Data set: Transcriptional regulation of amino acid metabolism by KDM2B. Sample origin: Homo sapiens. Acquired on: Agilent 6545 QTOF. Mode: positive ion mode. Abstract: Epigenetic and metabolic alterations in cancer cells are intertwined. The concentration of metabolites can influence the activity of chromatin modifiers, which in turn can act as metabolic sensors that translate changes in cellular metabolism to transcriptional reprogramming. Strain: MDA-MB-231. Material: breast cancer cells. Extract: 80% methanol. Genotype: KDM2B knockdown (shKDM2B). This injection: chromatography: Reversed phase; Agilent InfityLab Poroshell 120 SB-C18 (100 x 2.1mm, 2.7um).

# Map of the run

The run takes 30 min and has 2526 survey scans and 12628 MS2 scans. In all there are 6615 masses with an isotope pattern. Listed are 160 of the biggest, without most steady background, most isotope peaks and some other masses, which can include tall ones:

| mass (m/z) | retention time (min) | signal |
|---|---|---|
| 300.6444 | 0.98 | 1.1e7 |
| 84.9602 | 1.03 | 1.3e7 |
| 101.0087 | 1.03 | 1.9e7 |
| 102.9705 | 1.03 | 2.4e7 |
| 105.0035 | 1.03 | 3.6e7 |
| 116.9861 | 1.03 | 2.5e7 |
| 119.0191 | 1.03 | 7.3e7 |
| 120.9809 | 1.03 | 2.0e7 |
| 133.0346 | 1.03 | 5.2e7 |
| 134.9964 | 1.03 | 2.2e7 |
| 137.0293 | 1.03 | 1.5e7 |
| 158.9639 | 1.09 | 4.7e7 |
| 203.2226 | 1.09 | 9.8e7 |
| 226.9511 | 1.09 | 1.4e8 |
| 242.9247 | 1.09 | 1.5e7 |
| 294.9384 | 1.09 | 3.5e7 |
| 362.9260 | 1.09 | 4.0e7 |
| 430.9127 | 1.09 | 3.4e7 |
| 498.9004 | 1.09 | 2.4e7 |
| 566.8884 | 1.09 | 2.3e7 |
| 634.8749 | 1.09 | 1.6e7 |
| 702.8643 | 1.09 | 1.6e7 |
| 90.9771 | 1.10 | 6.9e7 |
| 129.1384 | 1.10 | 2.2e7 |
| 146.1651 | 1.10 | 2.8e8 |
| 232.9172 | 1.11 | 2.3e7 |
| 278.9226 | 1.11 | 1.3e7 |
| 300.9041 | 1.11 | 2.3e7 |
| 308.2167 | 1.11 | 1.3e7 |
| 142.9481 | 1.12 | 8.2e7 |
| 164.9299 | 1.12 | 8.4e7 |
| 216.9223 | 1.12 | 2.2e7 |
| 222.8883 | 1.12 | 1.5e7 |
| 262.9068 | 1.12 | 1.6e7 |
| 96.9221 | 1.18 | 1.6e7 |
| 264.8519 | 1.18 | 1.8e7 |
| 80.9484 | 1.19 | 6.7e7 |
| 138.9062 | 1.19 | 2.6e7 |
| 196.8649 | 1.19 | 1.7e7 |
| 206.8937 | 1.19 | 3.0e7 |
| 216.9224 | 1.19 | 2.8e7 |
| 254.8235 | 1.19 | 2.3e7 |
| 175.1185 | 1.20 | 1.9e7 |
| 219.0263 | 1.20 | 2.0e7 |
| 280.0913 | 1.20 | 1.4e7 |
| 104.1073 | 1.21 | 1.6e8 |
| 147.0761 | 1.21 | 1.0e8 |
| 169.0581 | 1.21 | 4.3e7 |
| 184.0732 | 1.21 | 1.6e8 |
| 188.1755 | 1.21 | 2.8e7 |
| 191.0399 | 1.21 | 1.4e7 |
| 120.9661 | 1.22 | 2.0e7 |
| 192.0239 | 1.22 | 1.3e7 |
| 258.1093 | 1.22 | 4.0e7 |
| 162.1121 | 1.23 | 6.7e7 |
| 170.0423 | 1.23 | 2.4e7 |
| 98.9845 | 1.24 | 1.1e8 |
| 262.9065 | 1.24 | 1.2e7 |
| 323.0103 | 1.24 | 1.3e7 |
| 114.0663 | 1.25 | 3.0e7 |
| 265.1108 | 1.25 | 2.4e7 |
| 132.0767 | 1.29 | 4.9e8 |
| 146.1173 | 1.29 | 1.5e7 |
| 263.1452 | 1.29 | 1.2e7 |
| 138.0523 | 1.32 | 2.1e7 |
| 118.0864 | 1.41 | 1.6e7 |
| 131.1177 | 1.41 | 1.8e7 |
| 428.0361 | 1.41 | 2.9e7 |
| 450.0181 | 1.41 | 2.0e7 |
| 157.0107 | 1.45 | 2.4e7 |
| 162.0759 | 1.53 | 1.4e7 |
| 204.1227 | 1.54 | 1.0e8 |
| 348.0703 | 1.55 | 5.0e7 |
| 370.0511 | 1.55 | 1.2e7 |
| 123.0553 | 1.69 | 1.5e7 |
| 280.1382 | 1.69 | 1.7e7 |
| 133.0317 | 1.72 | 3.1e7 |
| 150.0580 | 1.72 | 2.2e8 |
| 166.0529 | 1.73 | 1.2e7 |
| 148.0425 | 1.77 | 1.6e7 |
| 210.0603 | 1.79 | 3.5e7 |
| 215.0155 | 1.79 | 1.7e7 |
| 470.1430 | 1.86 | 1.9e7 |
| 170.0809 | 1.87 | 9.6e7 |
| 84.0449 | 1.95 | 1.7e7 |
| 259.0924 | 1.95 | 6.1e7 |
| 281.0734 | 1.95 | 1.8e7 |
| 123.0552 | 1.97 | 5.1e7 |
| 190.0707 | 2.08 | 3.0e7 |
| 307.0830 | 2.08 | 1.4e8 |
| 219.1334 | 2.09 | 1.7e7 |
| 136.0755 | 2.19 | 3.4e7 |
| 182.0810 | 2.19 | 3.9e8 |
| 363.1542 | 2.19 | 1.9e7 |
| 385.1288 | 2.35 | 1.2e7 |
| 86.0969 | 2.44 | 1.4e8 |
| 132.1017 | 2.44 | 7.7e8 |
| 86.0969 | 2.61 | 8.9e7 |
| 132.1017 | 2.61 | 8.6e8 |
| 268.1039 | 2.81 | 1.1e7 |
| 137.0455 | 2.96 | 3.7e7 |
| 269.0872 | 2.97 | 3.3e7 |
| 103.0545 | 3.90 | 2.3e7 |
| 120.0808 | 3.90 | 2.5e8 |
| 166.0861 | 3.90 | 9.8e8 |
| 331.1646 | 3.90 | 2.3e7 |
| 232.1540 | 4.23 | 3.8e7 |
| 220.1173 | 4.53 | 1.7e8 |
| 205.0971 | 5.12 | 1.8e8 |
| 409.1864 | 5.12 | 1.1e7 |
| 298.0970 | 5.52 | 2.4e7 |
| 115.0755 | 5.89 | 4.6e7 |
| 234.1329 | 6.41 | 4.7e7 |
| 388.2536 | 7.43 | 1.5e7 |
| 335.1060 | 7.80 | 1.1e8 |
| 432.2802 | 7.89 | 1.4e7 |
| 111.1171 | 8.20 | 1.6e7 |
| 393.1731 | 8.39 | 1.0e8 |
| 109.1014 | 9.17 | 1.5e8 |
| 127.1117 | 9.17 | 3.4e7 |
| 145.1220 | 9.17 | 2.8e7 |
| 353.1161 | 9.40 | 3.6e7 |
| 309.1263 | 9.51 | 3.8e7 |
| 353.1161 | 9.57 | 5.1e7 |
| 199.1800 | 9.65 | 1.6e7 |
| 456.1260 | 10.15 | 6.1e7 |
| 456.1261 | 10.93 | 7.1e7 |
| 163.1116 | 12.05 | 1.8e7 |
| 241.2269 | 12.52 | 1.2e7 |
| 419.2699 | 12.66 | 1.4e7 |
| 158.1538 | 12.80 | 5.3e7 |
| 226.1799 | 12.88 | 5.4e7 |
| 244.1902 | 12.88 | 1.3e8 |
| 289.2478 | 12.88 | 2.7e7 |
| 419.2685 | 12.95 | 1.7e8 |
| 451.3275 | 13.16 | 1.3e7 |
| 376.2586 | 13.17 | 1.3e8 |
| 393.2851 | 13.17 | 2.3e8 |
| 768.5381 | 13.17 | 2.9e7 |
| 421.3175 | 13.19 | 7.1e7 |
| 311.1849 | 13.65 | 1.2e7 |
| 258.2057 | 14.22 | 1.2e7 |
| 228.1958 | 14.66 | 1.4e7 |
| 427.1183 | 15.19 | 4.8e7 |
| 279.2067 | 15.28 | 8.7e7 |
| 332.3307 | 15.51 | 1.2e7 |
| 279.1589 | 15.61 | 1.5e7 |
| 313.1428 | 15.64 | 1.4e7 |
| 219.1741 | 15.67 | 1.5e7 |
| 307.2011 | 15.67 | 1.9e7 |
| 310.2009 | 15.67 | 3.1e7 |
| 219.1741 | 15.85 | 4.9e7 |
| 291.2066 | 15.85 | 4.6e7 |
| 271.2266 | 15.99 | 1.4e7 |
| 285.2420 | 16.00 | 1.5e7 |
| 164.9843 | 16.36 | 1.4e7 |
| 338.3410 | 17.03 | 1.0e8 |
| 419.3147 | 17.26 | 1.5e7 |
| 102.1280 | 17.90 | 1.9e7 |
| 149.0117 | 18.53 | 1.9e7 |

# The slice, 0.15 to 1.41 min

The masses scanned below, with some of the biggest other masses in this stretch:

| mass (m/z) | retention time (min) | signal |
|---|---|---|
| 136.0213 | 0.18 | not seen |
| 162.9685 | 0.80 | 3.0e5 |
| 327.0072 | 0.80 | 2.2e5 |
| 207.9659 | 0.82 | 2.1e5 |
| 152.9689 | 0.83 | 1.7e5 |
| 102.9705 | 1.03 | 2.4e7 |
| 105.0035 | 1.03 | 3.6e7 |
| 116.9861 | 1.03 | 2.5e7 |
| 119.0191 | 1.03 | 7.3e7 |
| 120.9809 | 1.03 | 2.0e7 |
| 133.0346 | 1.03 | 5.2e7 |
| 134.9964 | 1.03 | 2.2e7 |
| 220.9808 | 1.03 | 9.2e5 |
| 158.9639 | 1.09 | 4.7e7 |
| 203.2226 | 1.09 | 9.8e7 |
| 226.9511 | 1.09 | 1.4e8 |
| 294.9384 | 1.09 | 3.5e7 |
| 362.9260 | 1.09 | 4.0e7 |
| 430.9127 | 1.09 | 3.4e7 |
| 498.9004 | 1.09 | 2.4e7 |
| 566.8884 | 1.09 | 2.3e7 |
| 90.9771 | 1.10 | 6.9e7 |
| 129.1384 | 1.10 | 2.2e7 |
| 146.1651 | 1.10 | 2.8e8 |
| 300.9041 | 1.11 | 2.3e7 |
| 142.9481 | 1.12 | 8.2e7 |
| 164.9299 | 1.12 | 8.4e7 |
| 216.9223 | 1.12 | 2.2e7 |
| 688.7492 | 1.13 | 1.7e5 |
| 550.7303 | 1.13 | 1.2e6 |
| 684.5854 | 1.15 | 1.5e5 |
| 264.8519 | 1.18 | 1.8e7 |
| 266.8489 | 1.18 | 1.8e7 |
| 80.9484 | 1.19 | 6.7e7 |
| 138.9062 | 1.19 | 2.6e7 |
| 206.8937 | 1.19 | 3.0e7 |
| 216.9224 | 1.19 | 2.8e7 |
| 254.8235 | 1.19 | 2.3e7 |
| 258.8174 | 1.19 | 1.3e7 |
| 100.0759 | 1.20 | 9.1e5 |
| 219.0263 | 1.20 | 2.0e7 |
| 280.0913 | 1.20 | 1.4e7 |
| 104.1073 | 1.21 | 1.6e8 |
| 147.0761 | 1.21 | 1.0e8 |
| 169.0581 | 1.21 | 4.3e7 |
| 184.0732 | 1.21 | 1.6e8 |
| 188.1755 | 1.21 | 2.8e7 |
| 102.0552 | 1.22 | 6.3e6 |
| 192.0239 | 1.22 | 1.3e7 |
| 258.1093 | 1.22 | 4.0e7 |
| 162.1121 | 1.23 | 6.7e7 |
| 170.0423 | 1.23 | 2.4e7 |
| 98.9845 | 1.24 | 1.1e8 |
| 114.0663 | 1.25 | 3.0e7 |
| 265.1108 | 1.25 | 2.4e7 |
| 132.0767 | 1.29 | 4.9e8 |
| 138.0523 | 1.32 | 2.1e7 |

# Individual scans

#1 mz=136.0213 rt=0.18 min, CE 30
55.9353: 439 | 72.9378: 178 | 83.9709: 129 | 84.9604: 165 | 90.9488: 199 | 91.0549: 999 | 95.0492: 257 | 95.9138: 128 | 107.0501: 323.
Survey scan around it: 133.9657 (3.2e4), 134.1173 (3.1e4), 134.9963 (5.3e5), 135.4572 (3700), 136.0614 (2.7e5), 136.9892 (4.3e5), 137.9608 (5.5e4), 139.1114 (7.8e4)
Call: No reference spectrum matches. No formula scored well.

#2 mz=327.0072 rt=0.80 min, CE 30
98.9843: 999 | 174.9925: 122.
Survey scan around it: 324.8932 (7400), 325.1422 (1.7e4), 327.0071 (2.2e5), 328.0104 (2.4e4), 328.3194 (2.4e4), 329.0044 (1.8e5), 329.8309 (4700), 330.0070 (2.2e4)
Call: Ion formula probably C9H19Cl3O4P+. Estimated probability 0.74. Likely class: Organic phosphoric acids and derivatives.
Possible structures for C9H18Cl3O4P [M+H]+ (probability): Tris(1-chloro-2-propyl)phosphate, CC(CCl)OP(=O)(OC(C)CCl)OC(C)CCl: 0.28 | Tris(2-chloropropyl) phosphate, CC(Cl)COP(=O)(OCC(C)Cl)OCC(C)Cl: 0.10 | something else: 0.62

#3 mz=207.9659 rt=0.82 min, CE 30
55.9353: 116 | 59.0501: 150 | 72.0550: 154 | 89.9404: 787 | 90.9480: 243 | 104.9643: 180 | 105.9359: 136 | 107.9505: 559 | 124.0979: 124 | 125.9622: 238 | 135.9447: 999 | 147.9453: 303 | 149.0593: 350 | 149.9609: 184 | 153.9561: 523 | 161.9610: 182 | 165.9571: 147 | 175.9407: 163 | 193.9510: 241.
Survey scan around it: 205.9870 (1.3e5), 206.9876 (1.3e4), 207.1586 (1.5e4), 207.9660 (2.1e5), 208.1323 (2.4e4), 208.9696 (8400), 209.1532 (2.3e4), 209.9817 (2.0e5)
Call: Reads as inorganic or metal-containing ion. Estimated probability 0.80.

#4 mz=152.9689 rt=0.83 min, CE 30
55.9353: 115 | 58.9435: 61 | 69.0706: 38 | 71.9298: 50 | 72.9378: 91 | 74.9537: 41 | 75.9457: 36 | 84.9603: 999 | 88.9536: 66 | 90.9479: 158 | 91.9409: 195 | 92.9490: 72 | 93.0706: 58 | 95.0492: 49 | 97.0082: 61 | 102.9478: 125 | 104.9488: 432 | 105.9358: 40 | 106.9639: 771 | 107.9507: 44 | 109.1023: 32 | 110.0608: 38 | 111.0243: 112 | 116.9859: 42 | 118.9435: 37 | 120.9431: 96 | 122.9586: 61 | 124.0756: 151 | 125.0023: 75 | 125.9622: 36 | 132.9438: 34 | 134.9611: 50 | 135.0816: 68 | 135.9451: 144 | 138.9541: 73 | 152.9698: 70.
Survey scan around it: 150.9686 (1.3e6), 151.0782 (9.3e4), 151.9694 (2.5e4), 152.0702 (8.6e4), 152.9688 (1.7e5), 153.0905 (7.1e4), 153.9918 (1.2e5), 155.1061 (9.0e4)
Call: Reads as inorganic or metal-containing ion. Estimated probability 0.80.

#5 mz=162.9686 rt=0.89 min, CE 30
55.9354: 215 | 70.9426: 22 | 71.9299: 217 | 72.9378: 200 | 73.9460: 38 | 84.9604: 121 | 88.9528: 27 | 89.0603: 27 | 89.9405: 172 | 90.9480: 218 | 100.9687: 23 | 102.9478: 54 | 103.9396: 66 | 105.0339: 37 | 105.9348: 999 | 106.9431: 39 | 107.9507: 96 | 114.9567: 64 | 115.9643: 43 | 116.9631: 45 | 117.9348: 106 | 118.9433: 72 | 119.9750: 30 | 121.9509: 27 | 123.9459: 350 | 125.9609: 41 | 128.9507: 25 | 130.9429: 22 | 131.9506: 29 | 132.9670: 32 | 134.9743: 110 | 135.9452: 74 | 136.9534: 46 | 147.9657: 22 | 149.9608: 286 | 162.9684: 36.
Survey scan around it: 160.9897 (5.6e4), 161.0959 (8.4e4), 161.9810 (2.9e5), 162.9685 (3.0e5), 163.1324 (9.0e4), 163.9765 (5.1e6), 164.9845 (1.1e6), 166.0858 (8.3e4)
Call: Reads as inorganic or metal-containing ion. Estimated probability 0.80.

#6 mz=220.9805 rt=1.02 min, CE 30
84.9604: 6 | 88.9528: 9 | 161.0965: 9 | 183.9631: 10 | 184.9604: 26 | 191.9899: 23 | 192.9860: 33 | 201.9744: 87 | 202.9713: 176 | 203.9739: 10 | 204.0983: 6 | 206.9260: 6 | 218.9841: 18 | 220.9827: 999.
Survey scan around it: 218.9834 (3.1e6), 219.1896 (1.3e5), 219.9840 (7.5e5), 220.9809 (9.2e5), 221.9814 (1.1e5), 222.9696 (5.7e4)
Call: Reads as inorganic or metal-containing ion. Estimated probability 0.65.

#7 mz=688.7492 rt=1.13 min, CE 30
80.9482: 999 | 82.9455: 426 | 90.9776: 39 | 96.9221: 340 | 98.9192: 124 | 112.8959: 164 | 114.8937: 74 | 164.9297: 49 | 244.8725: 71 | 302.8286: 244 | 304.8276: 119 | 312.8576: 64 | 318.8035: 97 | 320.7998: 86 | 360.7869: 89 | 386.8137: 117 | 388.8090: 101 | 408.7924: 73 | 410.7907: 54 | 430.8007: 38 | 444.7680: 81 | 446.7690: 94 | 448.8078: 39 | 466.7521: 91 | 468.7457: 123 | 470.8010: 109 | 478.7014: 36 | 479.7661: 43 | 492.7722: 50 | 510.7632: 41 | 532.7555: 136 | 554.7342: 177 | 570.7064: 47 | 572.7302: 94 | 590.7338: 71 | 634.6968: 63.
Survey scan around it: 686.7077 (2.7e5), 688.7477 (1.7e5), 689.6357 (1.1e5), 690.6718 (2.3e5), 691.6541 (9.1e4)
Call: Reads as inorganic or metal-containing ion. Estimated probability 0.65.

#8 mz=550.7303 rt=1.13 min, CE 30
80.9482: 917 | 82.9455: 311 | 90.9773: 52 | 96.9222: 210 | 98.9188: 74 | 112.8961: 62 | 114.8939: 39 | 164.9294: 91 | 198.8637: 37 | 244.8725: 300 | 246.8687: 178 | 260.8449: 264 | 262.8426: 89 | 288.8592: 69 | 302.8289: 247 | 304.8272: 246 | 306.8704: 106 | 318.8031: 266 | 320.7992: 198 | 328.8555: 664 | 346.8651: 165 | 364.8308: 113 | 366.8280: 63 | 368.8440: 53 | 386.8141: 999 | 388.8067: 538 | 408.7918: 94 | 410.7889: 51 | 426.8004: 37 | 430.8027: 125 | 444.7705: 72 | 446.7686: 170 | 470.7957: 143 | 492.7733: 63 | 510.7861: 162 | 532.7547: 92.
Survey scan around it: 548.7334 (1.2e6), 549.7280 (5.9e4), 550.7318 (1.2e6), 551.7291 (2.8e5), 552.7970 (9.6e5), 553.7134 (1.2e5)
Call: Reads as inorganic or metal-containing ion. Estimated probability 0.65.

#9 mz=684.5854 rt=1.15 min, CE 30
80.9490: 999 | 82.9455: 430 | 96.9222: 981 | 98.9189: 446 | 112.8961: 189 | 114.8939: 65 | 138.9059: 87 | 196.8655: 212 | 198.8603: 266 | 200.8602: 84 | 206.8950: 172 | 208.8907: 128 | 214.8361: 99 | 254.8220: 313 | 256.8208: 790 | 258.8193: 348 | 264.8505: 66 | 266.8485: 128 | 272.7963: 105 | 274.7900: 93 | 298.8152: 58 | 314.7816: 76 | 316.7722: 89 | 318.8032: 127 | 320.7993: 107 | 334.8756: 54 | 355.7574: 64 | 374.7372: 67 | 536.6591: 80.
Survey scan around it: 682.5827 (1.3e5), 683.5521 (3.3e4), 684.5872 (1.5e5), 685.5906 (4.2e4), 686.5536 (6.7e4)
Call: Reads as inorganic or metal-containing ion. Estimated probability 0.80.

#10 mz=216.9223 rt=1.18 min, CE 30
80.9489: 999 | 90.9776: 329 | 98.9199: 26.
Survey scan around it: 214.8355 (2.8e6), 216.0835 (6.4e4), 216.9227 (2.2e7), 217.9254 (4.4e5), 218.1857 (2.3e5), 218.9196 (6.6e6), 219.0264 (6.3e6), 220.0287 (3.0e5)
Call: Reads as inorganic or metal-containing ion. Estimated probability 0.80.

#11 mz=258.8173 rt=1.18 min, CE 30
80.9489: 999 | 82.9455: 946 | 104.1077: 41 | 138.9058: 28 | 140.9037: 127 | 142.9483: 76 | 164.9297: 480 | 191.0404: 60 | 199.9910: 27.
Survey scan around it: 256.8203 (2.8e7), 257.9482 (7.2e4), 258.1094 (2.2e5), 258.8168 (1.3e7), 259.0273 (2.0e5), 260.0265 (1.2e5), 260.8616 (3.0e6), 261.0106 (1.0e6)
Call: Reads as inorganic or metal-containing ion. Estimated probability 0.80.

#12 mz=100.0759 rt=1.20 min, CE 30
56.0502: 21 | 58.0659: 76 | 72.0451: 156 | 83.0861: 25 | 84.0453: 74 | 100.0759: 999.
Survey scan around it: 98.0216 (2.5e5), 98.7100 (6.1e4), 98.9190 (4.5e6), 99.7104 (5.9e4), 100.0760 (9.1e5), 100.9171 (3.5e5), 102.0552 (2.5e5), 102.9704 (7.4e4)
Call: Ion formula probably C5H10NO+. Estimated probability 0.89.
Peaks: 56.0502 C3H6N+ (C2H4O lost) | 58.0659 C3H8N+ (C2H2O lost) | 72.0451 C3H6NO+ (C2H4 lost) | 84.0453 C4H6NO+ (CH4 lost) | 100.0759 C5H10NO+ (precursor)

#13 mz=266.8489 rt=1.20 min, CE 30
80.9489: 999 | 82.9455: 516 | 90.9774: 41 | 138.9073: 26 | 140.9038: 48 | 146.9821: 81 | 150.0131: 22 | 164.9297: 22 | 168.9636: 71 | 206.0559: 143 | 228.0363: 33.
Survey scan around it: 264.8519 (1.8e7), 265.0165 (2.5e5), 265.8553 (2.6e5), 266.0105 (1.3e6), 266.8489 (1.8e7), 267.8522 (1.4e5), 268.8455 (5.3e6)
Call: Reads as inorganic or metal-containing ion. Estimated probability 0.80.

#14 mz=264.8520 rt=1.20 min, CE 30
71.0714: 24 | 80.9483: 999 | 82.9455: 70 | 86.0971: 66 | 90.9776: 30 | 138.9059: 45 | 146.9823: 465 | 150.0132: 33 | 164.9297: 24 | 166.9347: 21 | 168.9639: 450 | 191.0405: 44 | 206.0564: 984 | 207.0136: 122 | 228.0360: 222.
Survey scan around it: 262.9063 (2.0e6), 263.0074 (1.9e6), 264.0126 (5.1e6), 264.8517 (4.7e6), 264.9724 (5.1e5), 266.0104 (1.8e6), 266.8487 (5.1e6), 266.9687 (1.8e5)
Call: Reads as inorganic or metal-containing ion. Estimated probability 0.80.

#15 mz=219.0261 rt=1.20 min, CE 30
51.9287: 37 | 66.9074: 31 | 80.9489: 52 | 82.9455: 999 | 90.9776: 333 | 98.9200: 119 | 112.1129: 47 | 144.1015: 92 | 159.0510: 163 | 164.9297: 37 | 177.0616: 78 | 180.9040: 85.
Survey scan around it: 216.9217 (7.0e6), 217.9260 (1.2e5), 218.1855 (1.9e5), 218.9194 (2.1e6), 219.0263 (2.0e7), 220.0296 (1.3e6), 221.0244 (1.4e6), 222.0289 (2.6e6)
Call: Reads as inorganic or metal-containing ion. This scan alone may not settle the call. Estimated probability 0.78.

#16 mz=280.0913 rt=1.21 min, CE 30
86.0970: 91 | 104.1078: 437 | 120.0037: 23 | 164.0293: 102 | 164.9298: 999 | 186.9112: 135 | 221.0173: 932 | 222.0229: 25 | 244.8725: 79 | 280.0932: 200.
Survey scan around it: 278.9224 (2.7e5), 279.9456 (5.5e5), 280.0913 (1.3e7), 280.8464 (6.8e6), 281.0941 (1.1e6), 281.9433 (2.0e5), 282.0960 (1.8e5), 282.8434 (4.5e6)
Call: Composition C8H20NNaO6P+; not identified further.

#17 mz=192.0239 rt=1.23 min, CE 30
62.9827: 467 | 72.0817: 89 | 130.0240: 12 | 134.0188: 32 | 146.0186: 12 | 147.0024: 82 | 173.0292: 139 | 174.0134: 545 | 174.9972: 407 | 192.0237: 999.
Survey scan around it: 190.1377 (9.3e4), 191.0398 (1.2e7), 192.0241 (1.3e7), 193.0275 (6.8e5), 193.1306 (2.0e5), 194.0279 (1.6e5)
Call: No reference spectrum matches. No formula scored well. Losses from the precursor: NH3 to 174.9972, H2O to 174.0134, CH3NO to 147.0024, C5H7NO3 to 62.9827.

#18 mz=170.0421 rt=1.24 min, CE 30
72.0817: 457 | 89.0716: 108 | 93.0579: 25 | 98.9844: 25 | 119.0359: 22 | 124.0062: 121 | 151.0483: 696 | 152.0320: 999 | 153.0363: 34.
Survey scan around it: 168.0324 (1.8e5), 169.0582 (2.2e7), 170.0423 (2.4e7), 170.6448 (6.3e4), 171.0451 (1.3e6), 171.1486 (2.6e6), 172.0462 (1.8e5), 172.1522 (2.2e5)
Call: [M+Na]+ of C5H9NO4, probably glutamic acid, NC(CCC(=O)O)C(=O)O.

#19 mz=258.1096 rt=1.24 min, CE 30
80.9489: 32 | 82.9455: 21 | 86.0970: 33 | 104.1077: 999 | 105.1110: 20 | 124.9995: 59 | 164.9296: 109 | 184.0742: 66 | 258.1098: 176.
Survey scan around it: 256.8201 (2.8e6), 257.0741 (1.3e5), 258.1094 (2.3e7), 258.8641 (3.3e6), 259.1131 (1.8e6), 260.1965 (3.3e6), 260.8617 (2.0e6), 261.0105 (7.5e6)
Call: Level 2: Glycero-3-phosphocholine | C8H20NO6P | [M+H]+ | C[N+](C)(C)CCOP(=O)([O-])OCC(O)CO. Belongs to Glycerophospholipids.
Peaks: 86.0970 C5H12N+ (C3H9O6P lost) | 104.1077 C5H14NO+ (C3H7O5P lost) | 124.9995 C2H6O4P+ (C6H15NO2 lost) | 184.0742 C5H15NO4P+ (C3H6O2 lost) | 258.1098 C8H21NO6P+ (precursor)

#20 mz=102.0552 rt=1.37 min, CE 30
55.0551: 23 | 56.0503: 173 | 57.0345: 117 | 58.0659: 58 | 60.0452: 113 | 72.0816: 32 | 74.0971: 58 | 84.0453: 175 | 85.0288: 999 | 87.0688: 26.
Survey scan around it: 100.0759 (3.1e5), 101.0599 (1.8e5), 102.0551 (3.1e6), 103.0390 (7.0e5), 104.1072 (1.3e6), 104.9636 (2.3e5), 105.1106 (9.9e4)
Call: Ion C4H8NO2+, likely [M+H]+ of C4H7NO2; structure open. Estimated probability 0.84.
Peaks: 56.0503 C3H6N+ (CH2O2 lost) | 57.0345 C3H5O+ (CH3NO lost) | 58.0659 C3H8N+ (CO2 lost) | 60.0452 C2H6NO+ (C2H2O lost) | 84.0453 C4H6NO+ (H2O lost) | 85.0288 C4H5O2+ (NH3 lost)
Possible structures for C4H7NO2 [M+H]+ (probability): Homoserine lactone, NC1CCOC1=O: 0.13 | 4-aminooxolan-2-one, NC1COC(=O)C1: 0.04 | Acetoacetamide, CC(=O)CC(N)=O: 0.03 | 5-aminooxolan-2-one, NC1CCC(=O)O1: 0.03 | something else: 0.77

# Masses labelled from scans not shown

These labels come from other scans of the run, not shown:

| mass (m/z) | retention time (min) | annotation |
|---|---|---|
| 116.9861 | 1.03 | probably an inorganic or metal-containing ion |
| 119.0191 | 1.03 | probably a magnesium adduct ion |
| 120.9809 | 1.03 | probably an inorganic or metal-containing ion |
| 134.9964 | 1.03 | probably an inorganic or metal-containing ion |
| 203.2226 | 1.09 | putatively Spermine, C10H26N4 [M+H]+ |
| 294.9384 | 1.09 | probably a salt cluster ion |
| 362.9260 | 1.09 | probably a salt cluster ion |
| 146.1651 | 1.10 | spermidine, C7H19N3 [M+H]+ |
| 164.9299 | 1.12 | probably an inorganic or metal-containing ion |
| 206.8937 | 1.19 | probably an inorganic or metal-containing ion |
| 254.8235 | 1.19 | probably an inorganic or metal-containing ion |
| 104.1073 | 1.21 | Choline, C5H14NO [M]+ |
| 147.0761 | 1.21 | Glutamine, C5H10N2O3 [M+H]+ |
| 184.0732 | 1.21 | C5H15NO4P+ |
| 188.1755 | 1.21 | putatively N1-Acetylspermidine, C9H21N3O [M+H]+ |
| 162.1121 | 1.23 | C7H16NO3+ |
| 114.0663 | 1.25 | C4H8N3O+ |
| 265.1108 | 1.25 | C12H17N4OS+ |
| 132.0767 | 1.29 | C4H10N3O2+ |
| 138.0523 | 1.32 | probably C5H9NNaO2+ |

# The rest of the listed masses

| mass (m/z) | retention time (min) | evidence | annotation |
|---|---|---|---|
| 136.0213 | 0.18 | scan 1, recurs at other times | unknown (perhaps background, or a peak's tail) |
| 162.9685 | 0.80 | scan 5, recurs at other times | probably an inorganic or metal-containing ion (perhaps background, or a peak's tail) |
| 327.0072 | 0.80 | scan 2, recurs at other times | tentatively C9H19Cl3O4P+ (perhaps background, or a peak's tail) |
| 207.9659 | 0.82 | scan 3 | probably an inorganic or metal-containing ion |
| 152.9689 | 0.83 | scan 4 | probably an inorganic or metal-containing ion |
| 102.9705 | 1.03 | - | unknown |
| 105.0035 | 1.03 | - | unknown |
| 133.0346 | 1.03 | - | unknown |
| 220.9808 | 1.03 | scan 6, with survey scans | probably an isotope peak of 218.9832 |
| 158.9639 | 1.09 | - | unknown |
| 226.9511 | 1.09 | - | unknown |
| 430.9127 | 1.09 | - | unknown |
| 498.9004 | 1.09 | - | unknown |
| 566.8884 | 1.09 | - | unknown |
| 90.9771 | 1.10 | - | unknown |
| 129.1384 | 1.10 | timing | probably [M+H-NH3]+ of the molecule that gives 146.1651 (spermidine) |
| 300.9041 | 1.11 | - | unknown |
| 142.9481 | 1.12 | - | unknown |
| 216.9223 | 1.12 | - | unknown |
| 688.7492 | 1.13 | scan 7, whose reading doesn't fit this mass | unknown |
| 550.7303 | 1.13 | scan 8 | probably an inorganic or metal-containing ion |
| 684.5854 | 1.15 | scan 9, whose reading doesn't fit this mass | unknown |
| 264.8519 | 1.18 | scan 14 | probably an inorganic or metal-containing ion |
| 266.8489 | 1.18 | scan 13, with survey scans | probably an isotope peak of 264.8519 |
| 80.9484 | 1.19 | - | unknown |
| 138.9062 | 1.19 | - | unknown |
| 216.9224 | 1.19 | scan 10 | probably an inorganic or metal-containing ion |
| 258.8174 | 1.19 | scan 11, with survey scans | probably an isotope peak of 256.8202 |
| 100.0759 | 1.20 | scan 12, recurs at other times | tentatively C5H10NO+ (perhaps background, or a peak's tail) |
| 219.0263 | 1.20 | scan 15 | probably an inorganic or metal-containing ion |
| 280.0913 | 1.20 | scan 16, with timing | probably [M+Na]+ of the molecule that gives 258.1093 (putatively Glycero-3-phosphocholine) |
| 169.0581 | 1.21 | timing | probably [M+Na]+ of the molecule that gives 147.0761 (Glutamine) |
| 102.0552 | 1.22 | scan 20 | probably C4H7NO2 [M+H]+ |
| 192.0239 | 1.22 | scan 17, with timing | probably [M+2Na-H]+ of the molecule that gives 170.0423 (likely glutamic acid) |
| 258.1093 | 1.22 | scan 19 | putatively Glycero-3-phosphocholine, C8H20NO6P [M+H]+ |
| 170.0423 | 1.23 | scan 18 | likely glutamic acid, C5H9NO4 [M+Na]+ |
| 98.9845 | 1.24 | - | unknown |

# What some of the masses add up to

- At 1.10 min, 2 masses probably come from one molecule, spermidine (C7H19N3): 146.1651 [M+H]+ and 129.1384 [M+H-NH3]+.
- At 1.21 min, 2 masses probably come from one molecule, Glutamine (C5H10N2O3): 147.0761 [M+H]+ and 169.0581 [M+Na]+.
- At 1.22 min, 2 masses probably come from one molecule, putatively Glycero-3-phosphocholine (C8H20NO6P): 258.1093 [M+H]+ and 280.0913 [M+Na]+.
- At 1.23 min, 2 masses probably come from one molecule, likely glutamic acid (C5H9NO4): 170.0423 [M+Na]+ and 192.0239 [M+2Na-H]+.